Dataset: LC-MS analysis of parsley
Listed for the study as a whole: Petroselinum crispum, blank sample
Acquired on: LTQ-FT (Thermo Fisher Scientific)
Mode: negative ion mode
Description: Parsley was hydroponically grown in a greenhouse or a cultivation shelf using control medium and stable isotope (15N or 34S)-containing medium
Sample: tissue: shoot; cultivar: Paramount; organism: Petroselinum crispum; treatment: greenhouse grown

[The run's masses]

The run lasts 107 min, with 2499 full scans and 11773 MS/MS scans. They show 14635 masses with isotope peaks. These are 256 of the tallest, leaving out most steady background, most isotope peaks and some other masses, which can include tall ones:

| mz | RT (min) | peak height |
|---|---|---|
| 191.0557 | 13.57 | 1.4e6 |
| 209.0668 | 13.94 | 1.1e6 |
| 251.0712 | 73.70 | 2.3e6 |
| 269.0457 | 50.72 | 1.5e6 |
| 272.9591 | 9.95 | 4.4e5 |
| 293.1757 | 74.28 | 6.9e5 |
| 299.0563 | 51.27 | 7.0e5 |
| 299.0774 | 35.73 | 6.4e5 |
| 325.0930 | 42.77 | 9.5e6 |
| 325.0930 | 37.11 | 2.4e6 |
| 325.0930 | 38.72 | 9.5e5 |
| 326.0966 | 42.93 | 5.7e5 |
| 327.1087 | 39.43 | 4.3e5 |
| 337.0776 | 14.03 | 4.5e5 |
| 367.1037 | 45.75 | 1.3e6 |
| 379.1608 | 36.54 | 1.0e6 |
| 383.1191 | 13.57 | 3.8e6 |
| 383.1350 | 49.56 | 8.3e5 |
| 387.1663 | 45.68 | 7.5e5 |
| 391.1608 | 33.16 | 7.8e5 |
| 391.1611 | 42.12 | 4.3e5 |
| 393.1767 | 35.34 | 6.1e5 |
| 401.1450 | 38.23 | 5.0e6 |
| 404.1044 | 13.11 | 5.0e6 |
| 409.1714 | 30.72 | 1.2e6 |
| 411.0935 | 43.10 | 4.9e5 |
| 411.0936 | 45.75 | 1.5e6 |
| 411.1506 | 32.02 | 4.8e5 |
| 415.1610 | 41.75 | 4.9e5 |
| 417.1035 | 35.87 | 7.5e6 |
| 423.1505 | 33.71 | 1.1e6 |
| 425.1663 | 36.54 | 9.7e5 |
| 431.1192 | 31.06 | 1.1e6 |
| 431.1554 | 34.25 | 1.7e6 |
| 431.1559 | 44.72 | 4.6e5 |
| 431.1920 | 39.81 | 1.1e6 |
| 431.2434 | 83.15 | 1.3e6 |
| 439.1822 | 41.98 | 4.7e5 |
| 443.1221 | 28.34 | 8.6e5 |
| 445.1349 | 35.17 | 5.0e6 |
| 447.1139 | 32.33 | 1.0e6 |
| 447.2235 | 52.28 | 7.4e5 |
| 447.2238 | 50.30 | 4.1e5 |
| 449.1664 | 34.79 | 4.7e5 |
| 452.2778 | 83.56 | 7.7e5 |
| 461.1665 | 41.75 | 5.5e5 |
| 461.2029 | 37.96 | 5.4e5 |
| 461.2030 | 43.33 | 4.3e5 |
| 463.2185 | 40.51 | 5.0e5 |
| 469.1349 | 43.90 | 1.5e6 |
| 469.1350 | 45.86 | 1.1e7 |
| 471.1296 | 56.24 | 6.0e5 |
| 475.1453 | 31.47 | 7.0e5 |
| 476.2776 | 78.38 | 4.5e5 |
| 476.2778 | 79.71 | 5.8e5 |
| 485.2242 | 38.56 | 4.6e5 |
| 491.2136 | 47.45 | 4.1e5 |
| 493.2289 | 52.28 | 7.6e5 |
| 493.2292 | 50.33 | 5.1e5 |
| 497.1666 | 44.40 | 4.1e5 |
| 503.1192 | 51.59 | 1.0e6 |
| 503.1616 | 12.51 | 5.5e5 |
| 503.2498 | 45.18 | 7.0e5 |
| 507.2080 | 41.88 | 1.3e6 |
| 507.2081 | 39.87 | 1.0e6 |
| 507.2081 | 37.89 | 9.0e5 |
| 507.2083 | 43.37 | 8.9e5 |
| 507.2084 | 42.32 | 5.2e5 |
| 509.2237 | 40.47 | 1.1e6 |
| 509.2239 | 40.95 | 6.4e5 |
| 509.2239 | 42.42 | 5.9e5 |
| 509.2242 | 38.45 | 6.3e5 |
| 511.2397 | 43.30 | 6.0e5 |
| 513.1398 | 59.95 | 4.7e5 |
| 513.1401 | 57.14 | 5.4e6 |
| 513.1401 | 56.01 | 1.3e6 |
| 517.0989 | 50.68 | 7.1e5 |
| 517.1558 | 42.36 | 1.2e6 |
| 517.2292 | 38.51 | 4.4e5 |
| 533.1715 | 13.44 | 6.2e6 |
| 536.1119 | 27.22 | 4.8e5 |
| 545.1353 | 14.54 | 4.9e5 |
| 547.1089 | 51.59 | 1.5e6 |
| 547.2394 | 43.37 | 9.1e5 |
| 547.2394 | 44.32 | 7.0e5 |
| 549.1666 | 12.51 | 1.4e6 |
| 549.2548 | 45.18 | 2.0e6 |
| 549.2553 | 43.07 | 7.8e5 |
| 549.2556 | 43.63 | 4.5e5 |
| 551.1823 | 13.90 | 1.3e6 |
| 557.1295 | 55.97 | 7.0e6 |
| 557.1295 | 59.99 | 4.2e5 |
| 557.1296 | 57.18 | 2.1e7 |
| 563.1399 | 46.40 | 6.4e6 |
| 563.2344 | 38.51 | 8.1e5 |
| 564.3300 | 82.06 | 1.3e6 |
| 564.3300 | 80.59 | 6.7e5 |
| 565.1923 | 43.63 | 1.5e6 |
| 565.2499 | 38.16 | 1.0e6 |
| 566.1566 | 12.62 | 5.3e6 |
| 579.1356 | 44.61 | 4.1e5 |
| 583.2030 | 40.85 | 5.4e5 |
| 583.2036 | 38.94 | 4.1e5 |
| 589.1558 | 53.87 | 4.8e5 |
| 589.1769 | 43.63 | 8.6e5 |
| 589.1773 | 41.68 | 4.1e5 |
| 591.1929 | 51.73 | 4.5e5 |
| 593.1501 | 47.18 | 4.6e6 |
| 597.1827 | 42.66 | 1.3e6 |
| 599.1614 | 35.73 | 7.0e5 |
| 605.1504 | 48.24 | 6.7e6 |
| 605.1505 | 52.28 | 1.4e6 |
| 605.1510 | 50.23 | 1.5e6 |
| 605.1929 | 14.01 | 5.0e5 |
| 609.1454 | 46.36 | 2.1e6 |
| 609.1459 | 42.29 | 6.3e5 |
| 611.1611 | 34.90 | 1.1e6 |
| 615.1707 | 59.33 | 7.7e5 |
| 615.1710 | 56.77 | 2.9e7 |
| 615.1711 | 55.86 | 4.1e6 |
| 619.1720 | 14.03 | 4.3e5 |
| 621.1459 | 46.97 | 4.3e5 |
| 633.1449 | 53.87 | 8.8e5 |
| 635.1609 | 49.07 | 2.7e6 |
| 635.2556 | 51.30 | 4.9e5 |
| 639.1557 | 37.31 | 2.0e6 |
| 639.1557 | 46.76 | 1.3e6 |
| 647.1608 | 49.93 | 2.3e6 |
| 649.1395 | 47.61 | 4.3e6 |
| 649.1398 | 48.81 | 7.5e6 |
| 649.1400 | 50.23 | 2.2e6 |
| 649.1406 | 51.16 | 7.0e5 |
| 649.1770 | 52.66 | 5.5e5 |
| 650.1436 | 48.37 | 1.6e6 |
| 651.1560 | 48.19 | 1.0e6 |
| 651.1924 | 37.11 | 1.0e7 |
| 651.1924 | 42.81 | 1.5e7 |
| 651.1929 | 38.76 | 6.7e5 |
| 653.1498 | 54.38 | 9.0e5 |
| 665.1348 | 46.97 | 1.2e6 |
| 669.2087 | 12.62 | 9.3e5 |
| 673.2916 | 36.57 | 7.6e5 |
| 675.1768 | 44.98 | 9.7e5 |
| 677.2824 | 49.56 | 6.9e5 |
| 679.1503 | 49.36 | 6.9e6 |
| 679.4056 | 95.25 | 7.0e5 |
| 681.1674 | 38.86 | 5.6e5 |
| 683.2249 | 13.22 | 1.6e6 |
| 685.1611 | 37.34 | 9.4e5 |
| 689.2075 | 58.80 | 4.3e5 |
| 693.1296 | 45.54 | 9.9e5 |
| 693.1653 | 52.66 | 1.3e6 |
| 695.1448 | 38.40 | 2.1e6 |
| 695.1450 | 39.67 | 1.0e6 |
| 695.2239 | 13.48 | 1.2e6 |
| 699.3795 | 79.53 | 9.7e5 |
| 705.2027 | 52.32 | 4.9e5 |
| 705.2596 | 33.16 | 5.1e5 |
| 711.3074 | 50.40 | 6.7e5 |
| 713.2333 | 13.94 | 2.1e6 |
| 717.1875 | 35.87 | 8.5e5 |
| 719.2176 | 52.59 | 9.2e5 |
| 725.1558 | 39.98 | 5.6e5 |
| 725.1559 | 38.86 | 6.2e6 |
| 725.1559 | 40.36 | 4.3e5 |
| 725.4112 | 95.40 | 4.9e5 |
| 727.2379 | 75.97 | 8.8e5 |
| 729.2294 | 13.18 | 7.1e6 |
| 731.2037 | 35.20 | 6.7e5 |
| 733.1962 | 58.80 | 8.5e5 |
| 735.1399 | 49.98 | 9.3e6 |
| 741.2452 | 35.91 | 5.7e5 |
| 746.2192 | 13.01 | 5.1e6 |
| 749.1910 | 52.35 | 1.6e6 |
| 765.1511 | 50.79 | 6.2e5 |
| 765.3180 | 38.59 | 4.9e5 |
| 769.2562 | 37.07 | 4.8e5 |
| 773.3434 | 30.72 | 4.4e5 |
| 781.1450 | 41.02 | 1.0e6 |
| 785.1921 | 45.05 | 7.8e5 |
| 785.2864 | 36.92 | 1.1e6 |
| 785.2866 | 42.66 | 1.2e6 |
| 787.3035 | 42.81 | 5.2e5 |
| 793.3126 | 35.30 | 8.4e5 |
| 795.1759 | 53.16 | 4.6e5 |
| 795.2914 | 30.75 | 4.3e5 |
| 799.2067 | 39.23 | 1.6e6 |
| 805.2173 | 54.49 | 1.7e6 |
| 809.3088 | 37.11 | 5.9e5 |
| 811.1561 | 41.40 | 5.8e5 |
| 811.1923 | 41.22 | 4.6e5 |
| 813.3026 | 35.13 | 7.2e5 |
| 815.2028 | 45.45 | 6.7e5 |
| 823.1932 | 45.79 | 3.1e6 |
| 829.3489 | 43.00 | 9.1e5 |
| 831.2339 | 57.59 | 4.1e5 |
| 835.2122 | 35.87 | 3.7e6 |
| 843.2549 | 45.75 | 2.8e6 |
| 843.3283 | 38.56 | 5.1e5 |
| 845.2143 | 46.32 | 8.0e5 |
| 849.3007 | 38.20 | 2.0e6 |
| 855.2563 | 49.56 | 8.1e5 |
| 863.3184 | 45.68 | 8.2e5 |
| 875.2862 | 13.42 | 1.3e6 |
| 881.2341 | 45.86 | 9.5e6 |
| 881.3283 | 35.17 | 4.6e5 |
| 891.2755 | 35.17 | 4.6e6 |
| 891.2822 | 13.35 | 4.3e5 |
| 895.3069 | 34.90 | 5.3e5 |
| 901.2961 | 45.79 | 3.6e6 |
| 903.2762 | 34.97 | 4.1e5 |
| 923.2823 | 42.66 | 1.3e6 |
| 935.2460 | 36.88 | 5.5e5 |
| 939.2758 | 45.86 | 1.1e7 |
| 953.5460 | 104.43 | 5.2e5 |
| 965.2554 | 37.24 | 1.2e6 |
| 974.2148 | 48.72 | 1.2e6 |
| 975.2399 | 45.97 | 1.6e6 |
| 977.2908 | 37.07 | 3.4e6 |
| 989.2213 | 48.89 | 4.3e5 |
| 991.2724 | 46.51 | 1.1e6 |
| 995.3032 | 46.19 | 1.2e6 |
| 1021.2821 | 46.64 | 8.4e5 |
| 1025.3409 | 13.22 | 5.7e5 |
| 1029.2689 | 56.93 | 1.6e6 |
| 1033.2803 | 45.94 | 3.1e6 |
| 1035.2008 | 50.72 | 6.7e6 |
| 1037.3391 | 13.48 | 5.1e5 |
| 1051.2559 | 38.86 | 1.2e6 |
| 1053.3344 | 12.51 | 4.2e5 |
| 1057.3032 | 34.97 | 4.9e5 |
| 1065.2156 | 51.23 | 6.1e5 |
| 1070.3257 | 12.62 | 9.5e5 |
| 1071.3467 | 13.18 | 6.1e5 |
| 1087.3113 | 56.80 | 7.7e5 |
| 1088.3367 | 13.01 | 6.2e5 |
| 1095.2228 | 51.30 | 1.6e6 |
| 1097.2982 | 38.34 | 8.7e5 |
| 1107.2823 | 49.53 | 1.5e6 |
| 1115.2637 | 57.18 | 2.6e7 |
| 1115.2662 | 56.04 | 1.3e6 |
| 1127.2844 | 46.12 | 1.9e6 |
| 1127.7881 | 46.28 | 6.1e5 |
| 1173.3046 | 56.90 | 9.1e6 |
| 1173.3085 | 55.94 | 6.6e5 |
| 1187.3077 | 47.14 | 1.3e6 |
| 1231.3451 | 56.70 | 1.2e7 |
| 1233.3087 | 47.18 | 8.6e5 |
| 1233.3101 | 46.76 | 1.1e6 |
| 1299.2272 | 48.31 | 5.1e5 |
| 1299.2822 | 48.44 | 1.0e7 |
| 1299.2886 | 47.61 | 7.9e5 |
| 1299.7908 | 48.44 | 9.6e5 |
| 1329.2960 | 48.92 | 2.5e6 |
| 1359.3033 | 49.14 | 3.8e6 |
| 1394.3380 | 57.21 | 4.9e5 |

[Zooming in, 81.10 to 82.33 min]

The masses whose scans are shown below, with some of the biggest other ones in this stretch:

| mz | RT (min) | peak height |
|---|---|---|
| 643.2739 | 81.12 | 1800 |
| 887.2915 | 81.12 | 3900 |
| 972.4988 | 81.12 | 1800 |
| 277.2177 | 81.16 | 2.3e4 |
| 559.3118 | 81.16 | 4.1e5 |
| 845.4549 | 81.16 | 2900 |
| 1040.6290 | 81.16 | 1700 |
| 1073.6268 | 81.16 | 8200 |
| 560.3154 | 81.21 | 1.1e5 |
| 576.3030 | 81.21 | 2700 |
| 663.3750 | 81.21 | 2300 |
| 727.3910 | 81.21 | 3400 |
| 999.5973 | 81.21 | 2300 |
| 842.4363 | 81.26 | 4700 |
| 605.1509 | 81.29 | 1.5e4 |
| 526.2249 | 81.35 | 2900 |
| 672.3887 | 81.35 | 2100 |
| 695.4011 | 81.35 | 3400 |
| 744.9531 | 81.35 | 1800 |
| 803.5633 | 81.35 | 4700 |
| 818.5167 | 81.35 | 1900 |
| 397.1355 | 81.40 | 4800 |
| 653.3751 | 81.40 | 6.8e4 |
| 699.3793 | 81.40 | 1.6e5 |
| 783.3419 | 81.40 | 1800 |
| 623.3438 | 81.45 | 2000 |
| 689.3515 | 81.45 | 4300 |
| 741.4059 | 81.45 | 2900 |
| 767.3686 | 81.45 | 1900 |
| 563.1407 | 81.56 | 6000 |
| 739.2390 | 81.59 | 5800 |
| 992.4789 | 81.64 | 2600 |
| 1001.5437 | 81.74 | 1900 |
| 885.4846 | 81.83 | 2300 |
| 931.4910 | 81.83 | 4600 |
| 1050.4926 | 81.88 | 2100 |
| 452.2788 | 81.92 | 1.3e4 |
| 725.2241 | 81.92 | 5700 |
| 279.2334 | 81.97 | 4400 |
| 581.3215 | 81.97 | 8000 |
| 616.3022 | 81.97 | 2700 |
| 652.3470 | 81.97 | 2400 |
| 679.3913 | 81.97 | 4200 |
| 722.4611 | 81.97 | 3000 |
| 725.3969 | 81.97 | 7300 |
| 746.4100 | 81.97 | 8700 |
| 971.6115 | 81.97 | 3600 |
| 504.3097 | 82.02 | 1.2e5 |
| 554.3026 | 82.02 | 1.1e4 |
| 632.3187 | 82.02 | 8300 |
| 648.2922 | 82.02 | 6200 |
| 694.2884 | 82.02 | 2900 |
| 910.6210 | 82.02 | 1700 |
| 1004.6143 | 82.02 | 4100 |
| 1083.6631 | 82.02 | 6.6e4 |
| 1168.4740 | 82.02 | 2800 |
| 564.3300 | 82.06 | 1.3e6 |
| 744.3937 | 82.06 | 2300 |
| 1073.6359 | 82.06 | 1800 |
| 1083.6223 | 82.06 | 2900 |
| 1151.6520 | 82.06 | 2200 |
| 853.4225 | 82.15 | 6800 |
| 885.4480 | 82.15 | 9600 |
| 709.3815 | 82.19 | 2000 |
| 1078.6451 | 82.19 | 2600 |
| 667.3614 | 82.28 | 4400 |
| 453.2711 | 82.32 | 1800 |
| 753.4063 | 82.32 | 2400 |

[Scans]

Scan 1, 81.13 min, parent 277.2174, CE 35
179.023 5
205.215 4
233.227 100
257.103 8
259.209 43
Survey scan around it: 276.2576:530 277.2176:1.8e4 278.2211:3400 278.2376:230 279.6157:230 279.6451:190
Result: Neutral losses: CO2 to 233.227. Ion formula probably C18H29O2-. This scan alone may not settle the call.

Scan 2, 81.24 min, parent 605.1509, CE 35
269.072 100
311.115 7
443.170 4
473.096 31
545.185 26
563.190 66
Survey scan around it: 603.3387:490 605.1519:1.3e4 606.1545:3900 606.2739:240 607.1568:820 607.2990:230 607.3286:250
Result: Ion formula probably C28H29O15-. This scan alone may not settle the call. Some main peaks are unassigned, so the spectrum may be mixed.

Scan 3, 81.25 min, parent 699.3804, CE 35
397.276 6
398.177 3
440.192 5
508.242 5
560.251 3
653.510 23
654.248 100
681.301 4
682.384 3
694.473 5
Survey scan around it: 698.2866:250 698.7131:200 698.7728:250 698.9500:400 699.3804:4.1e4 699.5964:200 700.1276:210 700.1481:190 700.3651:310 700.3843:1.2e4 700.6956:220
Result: Ion formula probably C32H59O16-. Another ion of the same compound would help confirm this. Some main peaks are unassigned, so the spectrum may be mixed.

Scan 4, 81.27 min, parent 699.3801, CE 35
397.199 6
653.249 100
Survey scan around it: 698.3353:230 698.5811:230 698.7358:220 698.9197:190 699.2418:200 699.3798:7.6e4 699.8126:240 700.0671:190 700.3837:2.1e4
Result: Ion formula probably C32H59O16-. Another ion of the same compound would help confirm this. Some main peaks are unassigned, so the spectrum may be mixed.

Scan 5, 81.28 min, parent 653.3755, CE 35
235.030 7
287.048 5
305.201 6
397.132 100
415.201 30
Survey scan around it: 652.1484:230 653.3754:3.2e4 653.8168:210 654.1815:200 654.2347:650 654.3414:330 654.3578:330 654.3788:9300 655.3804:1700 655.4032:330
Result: Elutes with scan 3, and the two masses fit one molecule, C31H58O14, as [M+HCOO]- there and [M-H]- here. The ion is then C31H57O14-.

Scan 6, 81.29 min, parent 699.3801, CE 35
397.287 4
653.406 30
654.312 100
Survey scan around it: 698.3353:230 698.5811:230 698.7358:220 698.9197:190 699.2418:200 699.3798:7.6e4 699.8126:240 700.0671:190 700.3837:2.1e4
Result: Ion formula probably C32H59O16-. Another ion of the same compound would help confirm this.

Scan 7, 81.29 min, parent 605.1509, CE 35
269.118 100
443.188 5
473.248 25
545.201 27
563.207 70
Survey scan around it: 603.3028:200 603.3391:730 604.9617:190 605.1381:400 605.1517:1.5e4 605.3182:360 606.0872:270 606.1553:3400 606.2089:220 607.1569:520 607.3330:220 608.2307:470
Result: Ion formula probably C28H29O15-. This scan alone may not settle the call. Some main peaks are unassigned, so the spectrum may be mixed.

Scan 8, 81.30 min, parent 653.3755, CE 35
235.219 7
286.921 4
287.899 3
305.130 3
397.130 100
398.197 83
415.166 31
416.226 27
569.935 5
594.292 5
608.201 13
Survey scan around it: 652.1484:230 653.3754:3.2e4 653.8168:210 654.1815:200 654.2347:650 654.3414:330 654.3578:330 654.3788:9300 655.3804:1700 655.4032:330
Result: Elutes with scan 3, and the two masses fit one molecule, C31H58O14, as [M+HCOO]- there and [M-H]- here. So this ion is probably C31H57O14-.

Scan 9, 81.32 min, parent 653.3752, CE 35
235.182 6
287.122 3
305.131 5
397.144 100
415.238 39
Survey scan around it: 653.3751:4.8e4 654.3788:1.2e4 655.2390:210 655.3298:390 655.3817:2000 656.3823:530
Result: Appears at about the same time as scan 3, and together they fit one molecule, C31H58O14, as [M+HCOO]- there and [M-H]- here. That would make the ion C31H57O14-.

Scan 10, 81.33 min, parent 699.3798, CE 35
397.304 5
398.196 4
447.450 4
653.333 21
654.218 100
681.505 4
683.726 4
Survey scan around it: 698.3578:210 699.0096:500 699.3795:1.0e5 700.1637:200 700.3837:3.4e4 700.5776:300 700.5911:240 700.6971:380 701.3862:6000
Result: Ion formula probably C32H59O16-. Another ion of the same compound would help confirm this. Some main peaks are unassigned, so the spectrum may be mixed.

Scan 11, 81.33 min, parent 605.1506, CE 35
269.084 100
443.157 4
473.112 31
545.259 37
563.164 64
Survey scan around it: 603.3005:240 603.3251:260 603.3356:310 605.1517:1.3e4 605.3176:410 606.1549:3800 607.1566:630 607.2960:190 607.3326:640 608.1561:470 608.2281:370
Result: Ion formula probably C28H29O15-. This scan alone may not settle the call.

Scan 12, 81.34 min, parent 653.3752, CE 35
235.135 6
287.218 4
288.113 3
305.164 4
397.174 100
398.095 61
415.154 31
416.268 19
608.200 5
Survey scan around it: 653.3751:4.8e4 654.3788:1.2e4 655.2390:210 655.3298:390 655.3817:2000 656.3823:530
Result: Elutes with scan 3, and the two masses fit one molecule, C31H58O14, as [M+HCOO]- there and [M-H]- here. That would make the ion C31H57O14-.

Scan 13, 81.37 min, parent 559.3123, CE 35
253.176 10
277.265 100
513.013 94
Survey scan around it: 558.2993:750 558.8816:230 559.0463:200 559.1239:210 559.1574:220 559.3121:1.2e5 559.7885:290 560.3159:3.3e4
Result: Ion formula probably C28H47O11-. This scan alone may not settle the call. Some main peaks are unassigned, so the spectrum may be mixed.

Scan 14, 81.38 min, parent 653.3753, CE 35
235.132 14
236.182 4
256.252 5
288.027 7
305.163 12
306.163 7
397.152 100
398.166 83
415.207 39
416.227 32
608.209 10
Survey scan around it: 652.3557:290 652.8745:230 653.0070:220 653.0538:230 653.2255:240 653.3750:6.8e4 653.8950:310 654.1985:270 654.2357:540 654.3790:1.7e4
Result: Appears at about the same time as scan 3, and the two masses fit one molecule, C31H58O14, as [M+HCOO]- there and [M-H]- here. That would make the ion C31H57O14-.

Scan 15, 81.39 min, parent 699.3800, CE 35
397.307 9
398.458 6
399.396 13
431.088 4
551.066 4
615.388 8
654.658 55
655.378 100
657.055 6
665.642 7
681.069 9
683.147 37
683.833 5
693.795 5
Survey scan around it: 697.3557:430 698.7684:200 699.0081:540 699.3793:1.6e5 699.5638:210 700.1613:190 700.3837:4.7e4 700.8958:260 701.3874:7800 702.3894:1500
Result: Ion formula probably C32H59O16-. Another ion of the same compound would help confirm this. Some main peaks are unassigned, so the spectrum may be mixed.

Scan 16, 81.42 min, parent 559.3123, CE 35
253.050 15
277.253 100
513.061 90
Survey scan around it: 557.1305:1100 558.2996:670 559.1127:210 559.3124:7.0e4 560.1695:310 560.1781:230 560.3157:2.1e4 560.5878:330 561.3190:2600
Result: Ion formula probably C28H47O11-.

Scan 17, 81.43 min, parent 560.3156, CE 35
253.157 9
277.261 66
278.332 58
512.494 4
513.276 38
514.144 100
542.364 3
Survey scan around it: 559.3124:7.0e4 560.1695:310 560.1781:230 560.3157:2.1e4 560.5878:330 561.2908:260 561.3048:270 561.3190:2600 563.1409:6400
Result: Ion formula probably C28H47O11-. What was isolated is the M+1 isotope of that ion.

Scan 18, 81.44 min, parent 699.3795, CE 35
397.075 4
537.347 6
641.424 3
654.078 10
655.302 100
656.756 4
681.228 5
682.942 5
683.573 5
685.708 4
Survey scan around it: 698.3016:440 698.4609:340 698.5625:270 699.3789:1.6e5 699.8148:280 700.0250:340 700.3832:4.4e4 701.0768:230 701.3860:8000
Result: Ion formula probably C32H59O16-. Another ion of the same compound would help confirm this. Some main peaks are unassigned, so the spectrum may be mixed.

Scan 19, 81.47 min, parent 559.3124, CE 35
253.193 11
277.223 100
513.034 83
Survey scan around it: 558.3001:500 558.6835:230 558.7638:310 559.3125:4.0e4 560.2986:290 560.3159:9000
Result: Ion formula probably C28H47O11-. This scan alone may not settle the call. Some main peaks are unassigned, so the spectrum may be mixed.

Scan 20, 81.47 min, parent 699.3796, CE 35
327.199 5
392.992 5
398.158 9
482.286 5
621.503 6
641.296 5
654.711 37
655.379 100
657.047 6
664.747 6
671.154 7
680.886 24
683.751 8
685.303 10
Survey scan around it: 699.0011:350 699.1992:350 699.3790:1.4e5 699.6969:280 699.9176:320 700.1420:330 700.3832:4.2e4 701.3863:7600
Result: Ion formula probably C32H59O16-. Another ion of the same compound would help confirm this. Some main peaks are unassigned, so the spectrum may be mixed.

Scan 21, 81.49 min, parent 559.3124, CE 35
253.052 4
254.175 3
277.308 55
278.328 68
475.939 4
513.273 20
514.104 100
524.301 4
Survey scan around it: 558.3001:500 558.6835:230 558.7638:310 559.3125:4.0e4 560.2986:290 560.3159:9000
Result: Ion formula probably C28H47O11-. This scan alone may not settle the call. Some main peaks are unassigned, so the spectrum may be mixed.

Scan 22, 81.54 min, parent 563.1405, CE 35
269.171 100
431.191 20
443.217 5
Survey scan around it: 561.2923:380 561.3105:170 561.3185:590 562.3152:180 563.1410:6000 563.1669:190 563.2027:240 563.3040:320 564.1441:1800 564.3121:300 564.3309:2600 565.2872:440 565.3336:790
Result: Composition C26H27O14-; not identified further. This scan alone may not settle the call. Some main peaks are unassigned, so the spectrum may be mixed.

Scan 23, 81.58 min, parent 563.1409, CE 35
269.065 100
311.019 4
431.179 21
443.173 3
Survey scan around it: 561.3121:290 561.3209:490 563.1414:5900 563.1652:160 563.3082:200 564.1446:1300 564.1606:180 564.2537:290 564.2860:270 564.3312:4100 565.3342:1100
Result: Ion formula probably C26H27O14-. This scan alone may not settle the call.

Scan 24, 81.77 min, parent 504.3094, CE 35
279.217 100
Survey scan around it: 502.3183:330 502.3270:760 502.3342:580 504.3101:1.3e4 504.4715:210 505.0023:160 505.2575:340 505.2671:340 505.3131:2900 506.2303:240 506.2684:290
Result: Ion formula probably C25H47NO7P-. Another ion of the same compound would help confirm this.

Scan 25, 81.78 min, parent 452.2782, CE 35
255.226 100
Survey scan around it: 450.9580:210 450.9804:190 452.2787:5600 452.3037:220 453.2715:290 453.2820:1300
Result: Probably LPE 16:0, C21H44NO7P, as [M-H]-. This scan alone may not settle the call.

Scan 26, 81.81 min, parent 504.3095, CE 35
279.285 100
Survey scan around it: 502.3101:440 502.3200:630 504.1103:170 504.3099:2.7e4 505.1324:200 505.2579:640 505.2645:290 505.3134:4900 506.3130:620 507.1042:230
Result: Ion formula probably C25H47NO7P-. Another ion of the same compound would help confirm this.

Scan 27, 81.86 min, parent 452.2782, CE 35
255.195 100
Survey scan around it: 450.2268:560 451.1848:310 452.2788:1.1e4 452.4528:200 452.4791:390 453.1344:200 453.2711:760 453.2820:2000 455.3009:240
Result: Composition C21H43NO7P-; not identified further. This scan alone may not settle the call.

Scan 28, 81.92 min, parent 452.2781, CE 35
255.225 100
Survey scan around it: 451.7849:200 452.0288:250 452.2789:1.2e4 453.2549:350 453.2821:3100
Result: Probably LPE 16:0, C21H44NO7P, as [M-H]-. This scan alone may not settle the call.

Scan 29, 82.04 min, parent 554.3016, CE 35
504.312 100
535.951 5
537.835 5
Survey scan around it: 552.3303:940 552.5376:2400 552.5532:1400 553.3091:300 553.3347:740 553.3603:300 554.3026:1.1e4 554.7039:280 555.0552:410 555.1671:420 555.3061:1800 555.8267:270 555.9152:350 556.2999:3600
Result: Ion formula probably C26H50ClNO7P-.

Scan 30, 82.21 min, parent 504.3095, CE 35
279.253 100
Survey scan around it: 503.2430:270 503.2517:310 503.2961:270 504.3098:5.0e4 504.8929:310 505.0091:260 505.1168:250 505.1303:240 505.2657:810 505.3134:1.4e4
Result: Ion formula probably C25H47NO7P-. Another ion of the same compound would help confirm this.

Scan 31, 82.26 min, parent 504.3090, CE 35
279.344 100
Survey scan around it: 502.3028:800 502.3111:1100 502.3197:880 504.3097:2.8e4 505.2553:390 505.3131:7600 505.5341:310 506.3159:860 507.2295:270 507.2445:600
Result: Ion formula probably C25H47NO7P-. Another ion of the same compound would help confirm this. Some main peaks are unassigned, so the spectrum may be mixed.

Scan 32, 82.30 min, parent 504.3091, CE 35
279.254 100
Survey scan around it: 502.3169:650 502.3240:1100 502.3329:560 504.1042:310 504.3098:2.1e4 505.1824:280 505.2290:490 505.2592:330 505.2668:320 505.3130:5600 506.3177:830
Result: Ion formula probably C25H47NO7P-. Another ion of the same compound would help confirm this.

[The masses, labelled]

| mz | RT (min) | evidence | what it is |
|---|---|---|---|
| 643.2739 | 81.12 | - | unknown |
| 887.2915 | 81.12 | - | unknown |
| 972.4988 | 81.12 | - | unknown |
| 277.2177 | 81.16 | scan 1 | tentatively C18H29O2- |
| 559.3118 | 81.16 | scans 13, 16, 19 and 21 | tentatively C28H47O11- (the spectrum may be mixed) |
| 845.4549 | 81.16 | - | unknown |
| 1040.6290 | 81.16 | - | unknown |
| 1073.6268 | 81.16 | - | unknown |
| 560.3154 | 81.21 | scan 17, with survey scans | probably an isotope peak of 559.3118 |
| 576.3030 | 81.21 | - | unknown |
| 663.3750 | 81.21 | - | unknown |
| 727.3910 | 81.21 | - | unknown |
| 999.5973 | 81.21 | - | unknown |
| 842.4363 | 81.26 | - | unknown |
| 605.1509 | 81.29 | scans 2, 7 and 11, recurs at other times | tentatively C28H29O15- (the spectrum may be mixed) (perhaps background, or a peak's tail) |
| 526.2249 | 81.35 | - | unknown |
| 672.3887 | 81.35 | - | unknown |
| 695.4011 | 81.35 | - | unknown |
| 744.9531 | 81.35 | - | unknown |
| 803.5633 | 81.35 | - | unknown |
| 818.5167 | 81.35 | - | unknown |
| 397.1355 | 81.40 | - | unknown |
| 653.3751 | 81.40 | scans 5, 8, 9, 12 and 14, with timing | probably [M-H]- of the molecule that gives 699.3793 (tentatively C31H58O14) |
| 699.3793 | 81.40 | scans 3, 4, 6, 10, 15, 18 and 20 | tentatively C32H59O16- (the spectrum may be mixed), which with 653.3751, 689.3515 and 767.3686 fits [M+HCOO]- of C31H58O14 |
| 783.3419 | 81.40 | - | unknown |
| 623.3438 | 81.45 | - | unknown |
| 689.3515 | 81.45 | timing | probably [M+Cl]- of the molecule that gives 699.3793 (tentatively C31H58O14) |
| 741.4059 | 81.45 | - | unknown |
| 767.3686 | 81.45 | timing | probably [M+HCOO+HCOONa]- of the molecule that gives 699.3793 (tentatively C31H58O14) |
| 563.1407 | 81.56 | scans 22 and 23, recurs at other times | probably C26H27O14- (the spectrum may be mixed) (perhaps background, or a peak's tail) |
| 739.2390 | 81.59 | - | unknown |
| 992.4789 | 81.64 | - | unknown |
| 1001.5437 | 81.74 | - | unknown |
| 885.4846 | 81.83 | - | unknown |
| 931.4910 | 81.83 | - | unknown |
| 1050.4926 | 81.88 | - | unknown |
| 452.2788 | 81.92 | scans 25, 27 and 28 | likely LPE 16:0, C21H44NO7P [M-H]- |
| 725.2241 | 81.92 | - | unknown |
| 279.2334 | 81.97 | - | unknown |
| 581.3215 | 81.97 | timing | probably [M+NO3]- of the molecule that gives 554.3026 (tentatively C26H50NO7P) |
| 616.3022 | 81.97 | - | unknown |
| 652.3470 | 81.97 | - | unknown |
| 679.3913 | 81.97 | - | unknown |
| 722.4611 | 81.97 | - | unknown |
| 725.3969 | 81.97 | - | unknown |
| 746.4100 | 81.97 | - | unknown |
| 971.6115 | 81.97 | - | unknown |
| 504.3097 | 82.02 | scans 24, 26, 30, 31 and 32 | tentatively C25H47NO7P- |
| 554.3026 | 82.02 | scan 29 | tentatively C26H50ClNO7P-, which with 564.3300, 581.3215 and 632.3187 fits [M+Cl]- of C26H50NO7P |
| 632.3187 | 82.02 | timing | probably [M+CF3COO]- of the molecule that gives 554.3026 (tentatively C26H50NO7P) |
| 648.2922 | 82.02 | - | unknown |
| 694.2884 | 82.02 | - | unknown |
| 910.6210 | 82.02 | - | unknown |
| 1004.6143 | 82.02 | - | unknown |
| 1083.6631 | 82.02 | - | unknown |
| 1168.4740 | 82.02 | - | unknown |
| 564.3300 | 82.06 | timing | probably [M+HCOO]- of the molecule that gives 554.3026 (tentatively C26H50NO7P) |
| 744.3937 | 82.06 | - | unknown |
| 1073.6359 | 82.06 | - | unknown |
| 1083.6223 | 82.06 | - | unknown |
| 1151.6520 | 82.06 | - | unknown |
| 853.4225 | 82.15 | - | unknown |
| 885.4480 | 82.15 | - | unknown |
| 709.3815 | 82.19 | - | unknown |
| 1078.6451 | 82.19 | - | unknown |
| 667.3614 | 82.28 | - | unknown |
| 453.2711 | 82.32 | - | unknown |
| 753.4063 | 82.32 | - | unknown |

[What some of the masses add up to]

- At 81.40 min, 4 masses probably come from one molecule, C31H58O14: 699.3793 [M+HCOO]-, 653.3751 [M-H]-, 689.3515 [M+Cl]- and 767.3686 [M+HCOO+HCOONa]-.
- At 82.02 min, 4 masses probably come from one molecule, C26H50NO7P: 554.3026 [M+Cl]-, 564.3300 [M+HCOO]-, 581.3215 [M+NO3]- and 632.3187 [M+CF3COO]-.